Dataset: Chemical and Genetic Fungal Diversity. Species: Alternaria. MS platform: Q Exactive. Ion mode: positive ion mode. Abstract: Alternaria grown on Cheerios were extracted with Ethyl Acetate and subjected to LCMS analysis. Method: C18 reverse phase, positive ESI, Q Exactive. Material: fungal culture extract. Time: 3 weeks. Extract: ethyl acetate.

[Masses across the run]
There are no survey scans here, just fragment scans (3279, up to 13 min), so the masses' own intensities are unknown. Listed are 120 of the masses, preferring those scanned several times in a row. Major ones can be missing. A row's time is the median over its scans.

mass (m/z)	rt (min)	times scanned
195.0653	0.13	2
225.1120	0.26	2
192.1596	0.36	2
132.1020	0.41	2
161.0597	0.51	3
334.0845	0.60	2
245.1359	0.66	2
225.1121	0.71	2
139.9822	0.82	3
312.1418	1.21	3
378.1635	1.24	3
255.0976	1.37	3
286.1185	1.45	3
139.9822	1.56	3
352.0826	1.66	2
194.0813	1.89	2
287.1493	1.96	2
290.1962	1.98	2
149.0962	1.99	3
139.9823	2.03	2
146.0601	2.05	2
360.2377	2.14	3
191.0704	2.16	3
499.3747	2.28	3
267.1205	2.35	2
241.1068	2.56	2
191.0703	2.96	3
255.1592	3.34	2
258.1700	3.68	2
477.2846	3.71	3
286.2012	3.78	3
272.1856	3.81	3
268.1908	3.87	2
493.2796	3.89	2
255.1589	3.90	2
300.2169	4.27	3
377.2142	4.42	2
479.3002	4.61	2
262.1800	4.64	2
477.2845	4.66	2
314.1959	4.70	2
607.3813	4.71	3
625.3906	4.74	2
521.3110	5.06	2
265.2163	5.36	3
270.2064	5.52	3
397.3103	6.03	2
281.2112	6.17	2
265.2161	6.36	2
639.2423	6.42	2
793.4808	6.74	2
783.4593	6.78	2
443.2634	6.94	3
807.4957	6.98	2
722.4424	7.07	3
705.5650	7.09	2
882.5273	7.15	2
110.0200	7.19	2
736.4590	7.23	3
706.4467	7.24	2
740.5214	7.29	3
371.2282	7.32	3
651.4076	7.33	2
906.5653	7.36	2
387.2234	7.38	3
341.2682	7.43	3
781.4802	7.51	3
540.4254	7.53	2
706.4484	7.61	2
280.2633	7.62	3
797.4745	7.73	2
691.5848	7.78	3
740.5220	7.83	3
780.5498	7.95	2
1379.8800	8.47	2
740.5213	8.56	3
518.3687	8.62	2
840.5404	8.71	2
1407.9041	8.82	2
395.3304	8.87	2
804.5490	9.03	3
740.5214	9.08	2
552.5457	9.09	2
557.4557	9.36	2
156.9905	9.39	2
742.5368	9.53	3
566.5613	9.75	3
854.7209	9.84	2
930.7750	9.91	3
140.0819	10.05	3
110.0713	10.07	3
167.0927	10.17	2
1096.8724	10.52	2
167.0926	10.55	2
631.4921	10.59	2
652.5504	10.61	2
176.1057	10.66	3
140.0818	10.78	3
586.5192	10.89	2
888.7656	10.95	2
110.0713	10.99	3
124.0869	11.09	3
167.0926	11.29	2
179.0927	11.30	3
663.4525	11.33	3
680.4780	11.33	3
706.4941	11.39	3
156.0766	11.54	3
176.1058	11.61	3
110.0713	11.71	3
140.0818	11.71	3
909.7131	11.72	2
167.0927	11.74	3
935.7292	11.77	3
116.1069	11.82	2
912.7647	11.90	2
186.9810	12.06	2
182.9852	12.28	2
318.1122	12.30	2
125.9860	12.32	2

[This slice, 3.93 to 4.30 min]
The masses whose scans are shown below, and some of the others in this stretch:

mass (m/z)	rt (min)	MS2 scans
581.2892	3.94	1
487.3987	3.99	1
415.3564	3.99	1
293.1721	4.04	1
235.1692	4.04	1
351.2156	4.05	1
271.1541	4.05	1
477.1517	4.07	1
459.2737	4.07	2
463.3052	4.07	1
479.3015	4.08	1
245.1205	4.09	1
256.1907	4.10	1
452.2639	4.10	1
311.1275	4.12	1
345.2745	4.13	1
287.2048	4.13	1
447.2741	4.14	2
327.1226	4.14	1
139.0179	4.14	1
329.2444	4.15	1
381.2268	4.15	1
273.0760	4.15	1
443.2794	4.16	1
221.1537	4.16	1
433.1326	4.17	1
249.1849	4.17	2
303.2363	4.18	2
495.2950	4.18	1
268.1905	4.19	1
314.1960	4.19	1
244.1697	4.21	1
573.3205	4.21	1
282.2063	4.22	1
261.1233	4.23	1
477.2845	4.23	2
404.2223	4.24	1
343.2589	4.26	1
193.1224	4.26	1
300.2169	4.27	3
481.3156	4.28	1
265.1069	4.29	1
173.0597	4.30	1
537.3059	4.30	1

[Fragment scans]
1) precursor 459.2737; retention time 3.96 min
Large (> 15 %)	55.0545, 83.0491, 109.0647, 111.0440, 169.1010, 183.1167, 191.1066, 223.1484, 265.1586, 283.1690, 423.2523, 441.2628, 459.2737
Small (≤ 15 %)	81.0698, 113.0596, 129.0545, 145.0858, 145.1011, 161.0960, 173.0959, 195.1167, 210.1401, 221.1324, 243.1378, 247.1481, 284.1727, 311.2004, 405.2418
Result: Composition C27H39O6+; not identified further.
Fragment ions:
  55.0545 = C4H7+
  81.0698 = C6H9+
  83.0491 = C5H7O+
  109.0647 = C7H9O+
  111.0440 = C6H7O2+
  113.0596 = C6H9O2+
  129.0545 = C6H9O3+
  145.0858 = C7H13O3+
  145.1011 = C11H13+
  161.0960 = C11H13O+
  169.1010 = C13H13+
  173.0959 = C12H13O+
  183.1167 = C14H15+
  191.1066 = C12H15O2+
  195.1167 = C15H15+
  210.1401 = C16H18+•
  221.1324 = C17H17+
  223.1484 = C17H19+
  243.1378 = C16H19O2+
  247.1481 = C19H19+
  265.1586 = C19H21O+
  283.1690 = C19H23O2+
  311.2004 = C21H27O2+
  405.2418 = C27H33O3+ loss of 3 H2O
  423.2523 = C27H35O4+ loss of 2 H2O
  441.2628 = C27H37O5+ loss of H2O
  459.2737 = precursor

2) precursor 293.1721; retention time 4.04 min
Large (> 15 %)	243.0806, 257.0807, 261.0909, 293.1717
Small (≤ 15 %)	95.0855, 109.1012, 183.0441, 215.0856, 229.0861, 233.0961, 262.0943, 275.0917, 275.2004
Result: Tentative composition C15H26NaO4+. A better scan would help confirm this. Some main peaks are unassigned, so the spectrum may be mixed.

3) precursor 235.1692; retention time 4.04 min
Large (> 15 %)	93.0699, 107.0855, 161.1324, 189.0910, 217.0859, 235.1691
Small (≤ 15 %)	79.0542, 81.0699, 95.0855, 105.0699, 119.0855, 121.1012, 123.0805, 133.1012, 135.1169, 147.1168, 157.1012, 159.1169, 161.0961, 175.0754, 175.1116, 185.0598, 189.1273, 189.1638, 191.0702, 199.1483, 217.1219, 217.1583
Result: Ion C15H23O2+, likely [M+H]+ of C15H22O2; structure open.
Fragment ions:
  79.0542 = C6H7+
  81.0699 = C6H9+
  93.0699 = C7H9+
  95.0855 = C7H11+
  105.0699 = C8H9+
  107.0855 = C8H11+
  119.0855 = C9H11+
  123.0805 = C8H11O+
  133.1012 = C10H13+
  135.1169 = C10H15+
  147.1168 = C11H15+ loss of C4H8O2
  157.1012 = C12H13+
  159.1169 = C12H15+ loss of C3H8O2
  161.0961 = C11H13O+ loss of C4H10O
  161.1324 = C12H17+ loss of C3H6O2
  175.1116 = C12H15O+ loss of C3H8O
  189.1273 = C13H17O+ loss of C2H6O
  189.1638 = C14H21+ loss of CH2O2
  199.1483 = C15H19+ loss of 2 H2O
  217.1583 = C15H21O+ loss of H2O
  235.1691 = precursor
Structure candidates for C15H22O2 [M+H]+, most likely first:
  Valerenic acid, CC(=CC1CCC(C)C2CCC(C)=C12)C(=O)O, p=0.46
  Dihydroisoalantolactone, C=C1CCCC2(C)CC3OC(=O)C(C)C3CC12, p=0.06
  C=C1CCC2CC1C2(C)CCC=C(C)C(=O)O, p=0.06
  beta-Santalic acid, C=C1C2CCC(C2)C1(C)CCC=C(C)C(=O)O, p=0.04
  CC(=CCCC1(C)C2CC3C(C2)C31C)C(=O)O, p=0.03
  other, p=0.35

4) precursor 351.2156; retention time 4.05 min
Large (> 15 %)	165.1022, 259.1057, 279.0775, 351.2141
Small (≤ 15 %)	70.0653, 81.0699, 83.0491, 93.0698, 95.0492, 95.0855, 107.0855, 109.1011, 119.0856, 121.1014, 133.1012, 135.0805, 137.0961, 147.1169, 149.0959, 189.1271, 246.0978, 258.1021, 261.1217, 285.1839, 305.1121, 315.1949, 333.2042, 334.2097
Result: Losses from the precursor: H2O to 333.2042, 2 H2O to 315.1949. Low-mass fragments fit 165.1022 C9H13N2O+, 149.0959 C10H13O+, 147.1169 C11H15+, 137.0961 C9H13O+, 135.0805 C9H11O+, 133.1012 C10H13+, 119.0856 C9H11+, 109.1011 C8H13+, 107.0855 C8H11+, 95.0855 C7H11+, 95.0492 C6H7O+, 93.0698 C7H9+, 83.0491 C5H7O+, 81.0699 C6H9+, 70.0653 C4H8N+. Commonly read as 70.0653 (proline immonium), though other structures fit.

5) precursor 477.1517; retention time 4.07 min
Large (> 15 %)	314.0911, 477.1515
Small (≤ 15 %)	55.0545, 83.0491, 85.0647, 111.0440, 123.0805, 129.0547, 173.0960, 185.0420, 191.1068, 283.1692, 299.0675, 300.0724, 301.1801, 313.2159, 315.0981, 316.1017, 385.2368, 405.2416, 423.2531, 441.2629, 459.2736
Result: Ion C25H26NaO8+, likely [M+Na]+ of C25H26O8; structure open.
Fragment ions:
  55.0545 = C4H7+
  83.0491 = C5H7O+
  85.0647 = C5H9O+
  111.0440 = C6H7O2+
  123.0805 = C8H11O+
  129.0547 = C6H9O3+
  173.0960 = C12H13O+
  185.0420 = C6H10NaO5+
  191.1068 = C12H15O2+
  283.1692 = C19H23O2+
  299.0675 = C18H12NaO3+
  314.0911 = C19H15NaO3+•
  315.0981 = C19H16NaO3+
  477.1515 = precursor
Structure candidates for C25H26O8 [M+Na]+, most likely first:
  Methyl-terfestatin A, COc1c(OC2OC(CO)C(O)C(O)C2O)c(-c2ccccc2)cc(O)c1-c1ccccc1, p=0.24
  COc1cc(-c2ccccc2)c(OC2OC(CO)C(O)C(O)C2O)c(O)c1-c1ccccc1, p=0.04
  other, p=0.72

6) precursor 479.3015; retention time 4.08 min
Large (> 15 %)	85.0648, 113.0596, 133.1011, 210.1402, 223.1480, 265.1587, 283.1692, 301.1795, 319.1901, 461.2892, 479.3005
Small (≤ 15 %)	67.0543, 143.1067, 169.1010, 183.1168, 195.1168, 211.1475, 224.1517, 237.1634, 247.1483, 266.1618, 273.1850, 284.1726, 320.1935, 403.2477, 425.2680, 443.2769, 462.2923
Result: Ion C27H43O7+, likely [M+H]+ of C27H42O7; structure open.
Fragment ions:
  67.0543 = C5H7+
  85.0648 = C5H9O+
  113.0596 = C6H9O2+
  133.1011 = C10H13+
  143.1067 = C8H15O2+
  169.1010 = C13H13+
  183.1168 = C14H15+
  195.1168 = C15H15+
  210.1402 = C16H18+•
  211.1475 = C16H19+
  223.1480 = C17H19+
  237.1634 = C18H21+
  247.1483 = C19H19+
  273.1850 = C18H25O2+
  301.1795 = C19H25O3+
  319.1901 = C19H27O4+
  403.2477 = C24H35O5+ loss of C3H8O2
  425.2680 = C27H37O4+ loss of 3 H2O
  461.2892 = C27H41O6+ loss of H2O
  479.3005 = precursor

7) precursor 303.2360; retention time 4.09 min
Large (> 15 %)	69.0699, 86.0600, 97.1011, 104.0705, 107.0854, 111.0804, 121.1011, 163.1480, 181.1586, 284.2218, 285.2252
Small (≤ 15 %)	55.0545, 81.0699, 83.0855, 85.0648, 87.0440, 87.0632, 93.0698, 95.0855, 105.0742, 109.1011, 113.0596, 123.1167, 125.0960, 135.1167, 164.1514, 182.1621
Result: Tentative composition C16H32NO4+. What was isolated is the M+1 isotope of that ion.

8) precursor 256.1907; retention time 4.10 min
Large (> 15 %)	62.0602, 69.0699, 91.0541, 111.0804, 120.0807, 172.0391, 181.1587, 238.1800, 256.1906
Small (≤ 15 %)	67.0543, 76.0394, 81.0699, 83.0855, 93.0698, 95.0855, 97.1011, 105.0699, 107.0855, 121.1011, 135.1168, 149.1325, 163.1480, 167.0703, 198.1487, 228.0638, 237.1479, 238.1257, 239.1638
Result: Tentatively the lipid NAE 12:2;O (C14H25NO3, [M+H]+).
Fragment ions:
  62.0602 = C2H8NO+
  67.0543 = C5H7+
  69.0699 = C5H9+
  76.0394 = C2H6NO2+
  81.0699 = C6H9+
  83.0855 = C6H11+
  91.0541 = C7H7+
  93.0698 = C7H9+
  95.0855 = C7H11+
  97.1011 = C7H13+
  105.0699 = C8H9+
  107.0855 = C8H11+
  111.0804 = C7H11O+
  120.0807 = C8H10N+
  135.1168 = C10H15+
  149.1325 = C11H17+
  163.1480 = C12H19+ loss of C2H7NO3
  181.1587 = C12H21O+ loss of C2H5NO2
  198.1487 = C11H20NO2+ loss of C3H6O
  238.1800 = C14H24NO2+ loss of H2O
  239.1638 = C14H23O3+ loss of NH3
  256.1906 = precursor

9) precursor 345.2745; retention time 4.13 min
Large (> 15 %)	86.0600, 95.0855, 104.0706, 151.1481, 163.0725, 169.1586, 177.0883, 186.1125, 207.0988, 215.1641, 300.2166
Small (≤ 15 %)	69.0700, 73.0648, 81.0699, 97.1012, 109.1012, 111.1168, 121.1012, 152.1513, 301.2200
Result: Ion C18H37N2O4+, likely [M+NH4]+ of C18H33NO4; structure open.
Fragment ions:
  69.0700 = C5H9+
  73.0648 = C4H9O+
  81.0699 = C6H9+
  86.0600 = C4H8NO+
  95.0855 = C7H11+
  97.1012 = C7H13+
  104.0706 = C4H10NO2+
  109.1012 = C8H13+
  111.1168 = C8H15+
  151.1481 = C11H19+
  169.1586 = C11H21O+
  186.1125 = C9H16NO3+
  215.1641 = C12H23O3+
  300.2166 = C16H30NO4+ loss of C2H7N

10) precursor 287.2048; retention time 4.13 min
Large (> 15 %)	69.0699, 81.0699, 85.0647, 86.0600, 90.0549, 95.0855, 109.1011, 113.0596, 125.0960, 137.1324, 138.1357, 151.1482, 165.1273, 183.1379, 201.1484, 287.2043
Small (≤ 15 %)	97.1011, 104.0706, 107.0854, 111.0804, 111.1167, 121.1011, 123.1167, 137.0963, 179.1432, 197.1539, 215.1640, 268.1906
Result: Low-mass fragments fit 151.1482 C11H19+, 137.1324 C10H17+, 125.0960 C8H13O+, 123.1167 C9H15+, 113.0596 C6H9O2+, 111.1167 C8H15+, 111.0804 C7H11O+, 109.1011 C8H13+, 104.0706 C4H10NO2+, 97.1011 C7H13+, 95.0855 C7H11+, 90.0549 C3H8NO2+, 86.0600 C4H8NO+, 85.0647 C5H9O+, 81.0699 C6H9+, 69.0699 C5H9+.

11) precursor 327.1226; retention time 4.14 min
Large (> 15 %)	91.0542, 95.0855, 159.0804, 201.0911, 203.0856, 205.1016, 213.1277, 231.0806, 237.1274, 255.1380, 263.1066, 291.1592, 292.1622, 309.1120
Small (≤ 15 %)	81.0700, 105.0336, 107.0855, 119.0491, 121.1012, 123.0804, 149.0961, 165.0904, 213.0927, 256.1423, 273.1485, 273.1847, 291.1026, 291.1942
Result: Ion C19H19O5+, likely [M+H]+ of C19H18O5; structure open.
Fragment ions:
  81.0700 = C6H9+
  91.0542 = C7H7+
  95.0855 = C7H11+
  105.0336 = C7H5O+
  107.0855 = C8H11+
  119.0491 = C8H7O+
  123.0804 = C8H11O+
  149.0961 = C10H13O+
  159.0804 = C11H11O+
  165.0904 = C10H13O2+
  201.0911 = C13H13O2+
  203.0856 = C16H11+
  205.1016 = C16H13+
  213.1277 = C15H17O+
  231.0806 = C17H11O+
  237.1274 = C17H17O+ loss of C2H2O4
  255.1380 = C17H19O2+ loss of C2O3
  263.1066 = C18H15O2+ loss of CH2O2 + H2O
  309.1120 = C19H17O4+ loss of H2O

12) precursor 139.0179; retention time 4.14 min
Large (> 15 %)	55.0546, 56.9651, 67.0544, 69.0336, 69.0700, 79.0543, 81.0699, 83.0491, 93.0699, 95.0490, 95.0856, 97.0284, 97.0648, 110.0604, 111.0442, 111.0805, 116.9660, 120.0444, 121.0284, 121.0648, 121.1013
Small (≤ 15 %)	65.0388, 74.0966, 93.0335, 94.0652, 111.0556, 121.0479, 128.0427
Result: Reads as calcium adduct ion (CaC4H7N2O+). A better scan would help confirm this.

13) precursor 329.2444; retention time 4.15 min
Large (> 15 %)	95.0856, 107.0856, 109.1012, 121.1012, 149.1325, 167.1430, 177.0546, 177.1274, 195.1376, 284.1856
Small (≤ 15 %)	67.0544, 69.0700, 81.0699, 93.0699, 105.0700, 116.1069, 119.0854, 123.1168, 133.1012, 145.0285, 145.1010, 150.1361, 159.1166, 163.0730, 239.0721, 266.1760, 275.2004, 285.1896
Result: Tentative composition C20H34NaO2+. This spectrum alone may not be enough to confirm it.
Fragment ions:
  67.0544 = C5H7+
  69.0700 = C5H9+
  81.0699 = C6H9+
  93.0699 = C7H9+
  95.0856 = C7H11+
  105.0700 = C8H9+
  107.0856 = C8H11+
  109.1012 = C8H13+
  119.0854 = C9H11+
  123.1168 = C9H15+
  133.1012 = C10H13+
  145.1010 = C11H13+
  149.1325 = C11H17+
  159.1166 = C12H15+
  163.0730 = C8H12NaO2+
  167.1430 = C11H19O+
  177.1274 = C12H17O+
  195.1376 = C12H19O2+

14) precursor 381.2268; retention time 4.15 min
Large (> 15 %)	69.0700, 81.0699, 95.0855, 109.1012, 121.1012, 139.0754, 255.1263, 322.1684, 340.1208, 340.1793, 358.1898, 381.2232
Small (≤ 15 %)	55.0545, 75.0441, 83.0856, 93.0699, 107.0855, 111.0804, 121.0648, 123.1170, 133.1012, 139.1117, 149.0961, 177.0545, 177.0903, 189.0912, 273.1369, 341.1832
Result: Ion C21H33O6+, likely [M+H]+ of C21H32O6; structure open. A better scan would help confirm this.
Fragment ions:
  55.0545 = C4H7+
  69.0700 = C5H9+
  75.0441 = C3H7O2+
  81.0699 = C6H9+
  83.0856 = C6H11+
  93.0699 = C7H9+
  95.0855 = C7H11+
  107.0855 = C8H11+
  109.1012 = C8H13+
  111.0804 = C7H11O+
  121.0648 = C8H9O+
  123.1170 = C9H15+
  133.1012 = C10H13+
  139.0754 = C8H11O2+
  139.1117 = C9H15O+
  149.0961 = C10H13O+
  177.0545 = C10H9O3+
  177.0903 = C11H13O2+
  189.0912 = C12H13O2+
  381.2232 = precursor

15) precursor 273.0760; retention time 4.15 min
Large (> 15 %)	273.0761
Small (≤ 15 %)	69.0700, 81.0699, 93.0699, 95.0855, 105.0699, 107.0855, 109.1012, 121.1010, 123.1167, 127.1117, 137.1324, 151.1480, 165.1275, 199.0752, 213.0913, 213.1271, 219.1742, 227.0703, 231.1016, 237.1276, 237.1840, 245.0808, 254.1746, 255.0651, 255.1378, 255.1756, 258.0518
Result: Composition C15H13O5+; not identified further. A better scan would help confirm this.

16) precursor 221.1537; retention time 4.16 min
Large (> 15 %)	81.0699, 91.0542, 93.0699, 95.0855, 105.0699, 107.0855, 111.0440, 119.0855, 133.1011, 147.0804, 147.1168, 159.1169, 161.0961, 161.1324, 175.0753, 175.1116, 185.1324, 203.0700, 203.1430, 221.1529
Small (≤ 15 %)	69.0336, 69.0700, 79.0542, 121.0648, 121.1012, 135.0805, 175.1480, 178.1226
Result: Ion C14H21O2+, likely [M+H]+ of C14H20O2; structure open.
Fragment ions:
  69.0336 = C4H5O+
  69.0700 = C5H9+
  79.0542 = C6H7+
  81.0699 = C6H9+
  91.0542 = C7H7+
  93.0699 = C7H9+
  95.0855 = C7H11+
  105.0699 = C8H9+
  107.0855 = C8H11+
  111.0440 = C6H7O2+
  119.0855 = C9H11+
  121.0648 = C8H9O+
  133.1011 = C10H13+ loss of C4H8O2
  135.0805 = C9H11O+ loss of C5H10O
  147.0804 = C10H11O+ loss of C4H10O
  147.1168 = C11H15+ loss of C3H6O2
  159.1169 = C12H15+ loss of C2H6O2
  161.0961 = C11H13O+ loss of C3H8O
  161.1324 = C12H17+ loss of C2H4O2
  175.1116 = C12H15O+ loss of C2H6O
  175.1480 = C13H19+ loss of CH2O2
  185.1324 = C14H17+ loss of 2 H2O
  203.1430 = C14H19O+ loss of H2O
  221.1529 = precursor

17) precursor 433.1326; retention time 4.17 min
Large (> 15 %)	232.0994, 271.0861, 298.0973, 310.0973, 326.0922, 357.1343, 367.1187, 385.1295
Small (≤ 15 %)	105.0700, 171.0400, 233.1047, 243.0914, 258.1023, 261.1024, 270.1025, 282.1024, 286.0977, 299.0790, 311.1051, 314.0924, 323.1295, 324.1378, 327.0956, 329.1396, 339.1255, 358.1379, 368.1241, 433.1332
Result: Ion C23H21N4O3S+, likely [M+H]+ of C23H20N4O3S; structure open.
Fragment ions:
  105.0700 = C8H9+
  258.1023 = C17H12N3+
  270.1025 = C18H12N3+
  282.1024 = C19H12N3+
  286.0977 = C18H12N3O+
  298.0973 = C19H12N3O+
  310.0973 = C20H12N3O+
  314.0924 = C19H12N3O2+
  323.1295 = C21H15N4+
  324.1378 = C21H16N4+•
  326.0922 = C20H12N3O2+
  329.1396 = C20H17N4O+
  357.1343 = C21H17N4O2+ loss of C2H4OS
  367.1187 = C22H15N4O2+
  385.1295 = C22H17N4O3+ loss of CH4S
  433.1332 = precursor

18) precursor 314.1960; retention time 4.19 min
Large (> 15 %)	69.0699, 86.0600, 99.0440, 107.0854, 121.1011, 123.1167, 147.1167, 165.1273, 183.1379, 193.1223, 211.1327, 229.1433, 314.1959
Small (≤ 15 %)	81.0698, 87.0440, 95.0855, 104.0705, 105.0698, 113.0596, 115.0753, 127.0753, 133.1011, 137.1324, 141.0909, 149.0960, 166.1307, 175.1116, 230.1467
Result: Tentative composition C16H28NO5+. A better scan would help confirm this.
Fragment ions:
  69.0699 = C5H9+
  81.0698 = C6H9+
  86.0600 = C4H8NO+
  87.0440 = C4H7O2+
  95.0855 = C7H11+
  99.0440 = C5H7O2+
  104.0705 = C4H10NO2+
  105.0698 = C8H9+
  107.0854 = C8H11+
  113.0596 = C6H9O2+
  115.0753 = C6H11O2+
  123.1167 = C9H15+
  127.0753 = C7H11O2+
  133.1011 = C10H13+
  137.1324 = C10H17+
  141.0909 = C8H13O2+
  147.1167 = C11H15+
  149.0960 = C10H13O+
  165.1273 = C11H17O+
  183.1379 = C11H19O2+
  193.1223 = C12H17O2+
  211.1327 = C12H19O3+
  229.1433 = C12H21O4+ loss of C4H7NO
  314.1959 = precursor

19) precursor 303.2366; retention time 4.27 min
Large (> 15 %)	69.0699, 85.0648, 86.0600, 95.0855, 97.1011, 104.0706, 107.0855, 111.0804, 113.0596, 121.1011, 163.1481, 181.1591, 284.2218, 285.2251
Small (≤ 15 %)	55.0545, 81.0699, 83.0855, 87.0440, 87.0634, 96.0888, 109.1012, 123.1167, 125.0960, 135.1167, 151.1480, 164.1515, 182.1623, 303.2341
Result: Low-mass fragments fit 97.1011 C7H13+, 95.0855 C7H11+, 87.0440 C4H7O2+, 86.0600 C4H8NO+, 85.0648 C5H9O+, 83.0855 C6H11+, 81.0699 C6H9+, 69.0699 C5H9+.

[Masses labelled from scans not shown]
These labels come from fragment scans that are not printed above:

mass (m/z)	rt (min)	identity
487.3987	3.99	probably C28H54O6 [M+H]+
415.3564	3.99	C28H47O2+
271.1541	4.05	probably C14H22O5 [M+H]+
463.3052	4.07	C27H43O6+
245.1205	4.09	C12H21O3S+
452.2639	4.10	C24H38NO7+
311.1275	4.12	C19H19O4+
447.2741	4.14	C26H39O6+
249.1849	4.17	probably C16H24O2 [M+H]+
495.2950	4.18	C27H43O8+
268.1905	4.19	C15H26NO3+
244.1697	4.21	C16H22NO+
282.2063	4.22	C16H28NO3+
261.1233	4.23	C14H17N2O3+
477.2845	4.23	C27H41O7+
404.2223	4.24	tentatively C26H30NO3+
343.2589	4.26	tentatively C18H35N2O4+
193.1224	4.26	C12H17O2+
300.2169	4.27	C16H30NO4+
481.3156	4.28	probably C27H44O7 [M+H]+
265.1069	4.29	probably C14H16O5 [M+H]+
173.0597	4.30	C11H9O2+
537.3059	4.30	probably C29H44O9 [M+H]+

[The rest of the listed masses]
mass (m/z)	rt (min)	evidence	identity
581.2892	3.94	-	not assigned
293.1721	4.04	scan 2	tentatively C15H26NaO4+ (the spectrum may be mixed)
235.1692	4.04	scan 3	probably C15H22O2 [M+H]+
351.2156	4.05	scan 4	not assigned
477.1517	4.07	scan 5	probably C25H26O8 [M+Na]+
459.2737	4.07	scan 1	C27H39O6+
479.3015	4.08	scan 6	probably C27H42O7 [M+H]+
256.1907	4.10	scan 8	tentatively NAE 12:2;O, C14H25NO3 [M+H]+
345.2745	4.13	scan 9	probably C18H33NO4 [M+NH4]+
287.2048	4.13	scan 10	not assigned
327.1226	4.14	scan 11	probably C19H18O5 [M+H]+
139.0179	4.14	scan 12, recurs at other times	probably a calcium adduct ion (perhaps background, or a peak's tail)
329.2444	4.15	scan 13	tentatively C20H34NaO2+
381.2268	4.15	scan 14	probably C21H32O6 [M+H]+
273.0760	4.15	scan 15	probably C15H13O5+
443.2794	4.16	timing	probably [M+H-2H2O]+ of the molecule that gives 479.3015 (C27H42O7)
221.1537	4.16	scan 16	probably C14H20O2 [M+H]+
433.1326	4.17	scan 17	probably C23H20N4O3S [M+H]+
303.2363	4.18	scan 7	perhaps an isotope peak of C16H32NO4+
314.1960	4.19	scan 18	tentatively C16H28NO5+
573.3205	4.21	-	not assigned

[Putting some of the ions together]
- At 4.08 min, 2 masses probably come from one molecule, C27H42O7: 479.3015 [M+H]+ and 443.2794 [M+H-2H2O]+.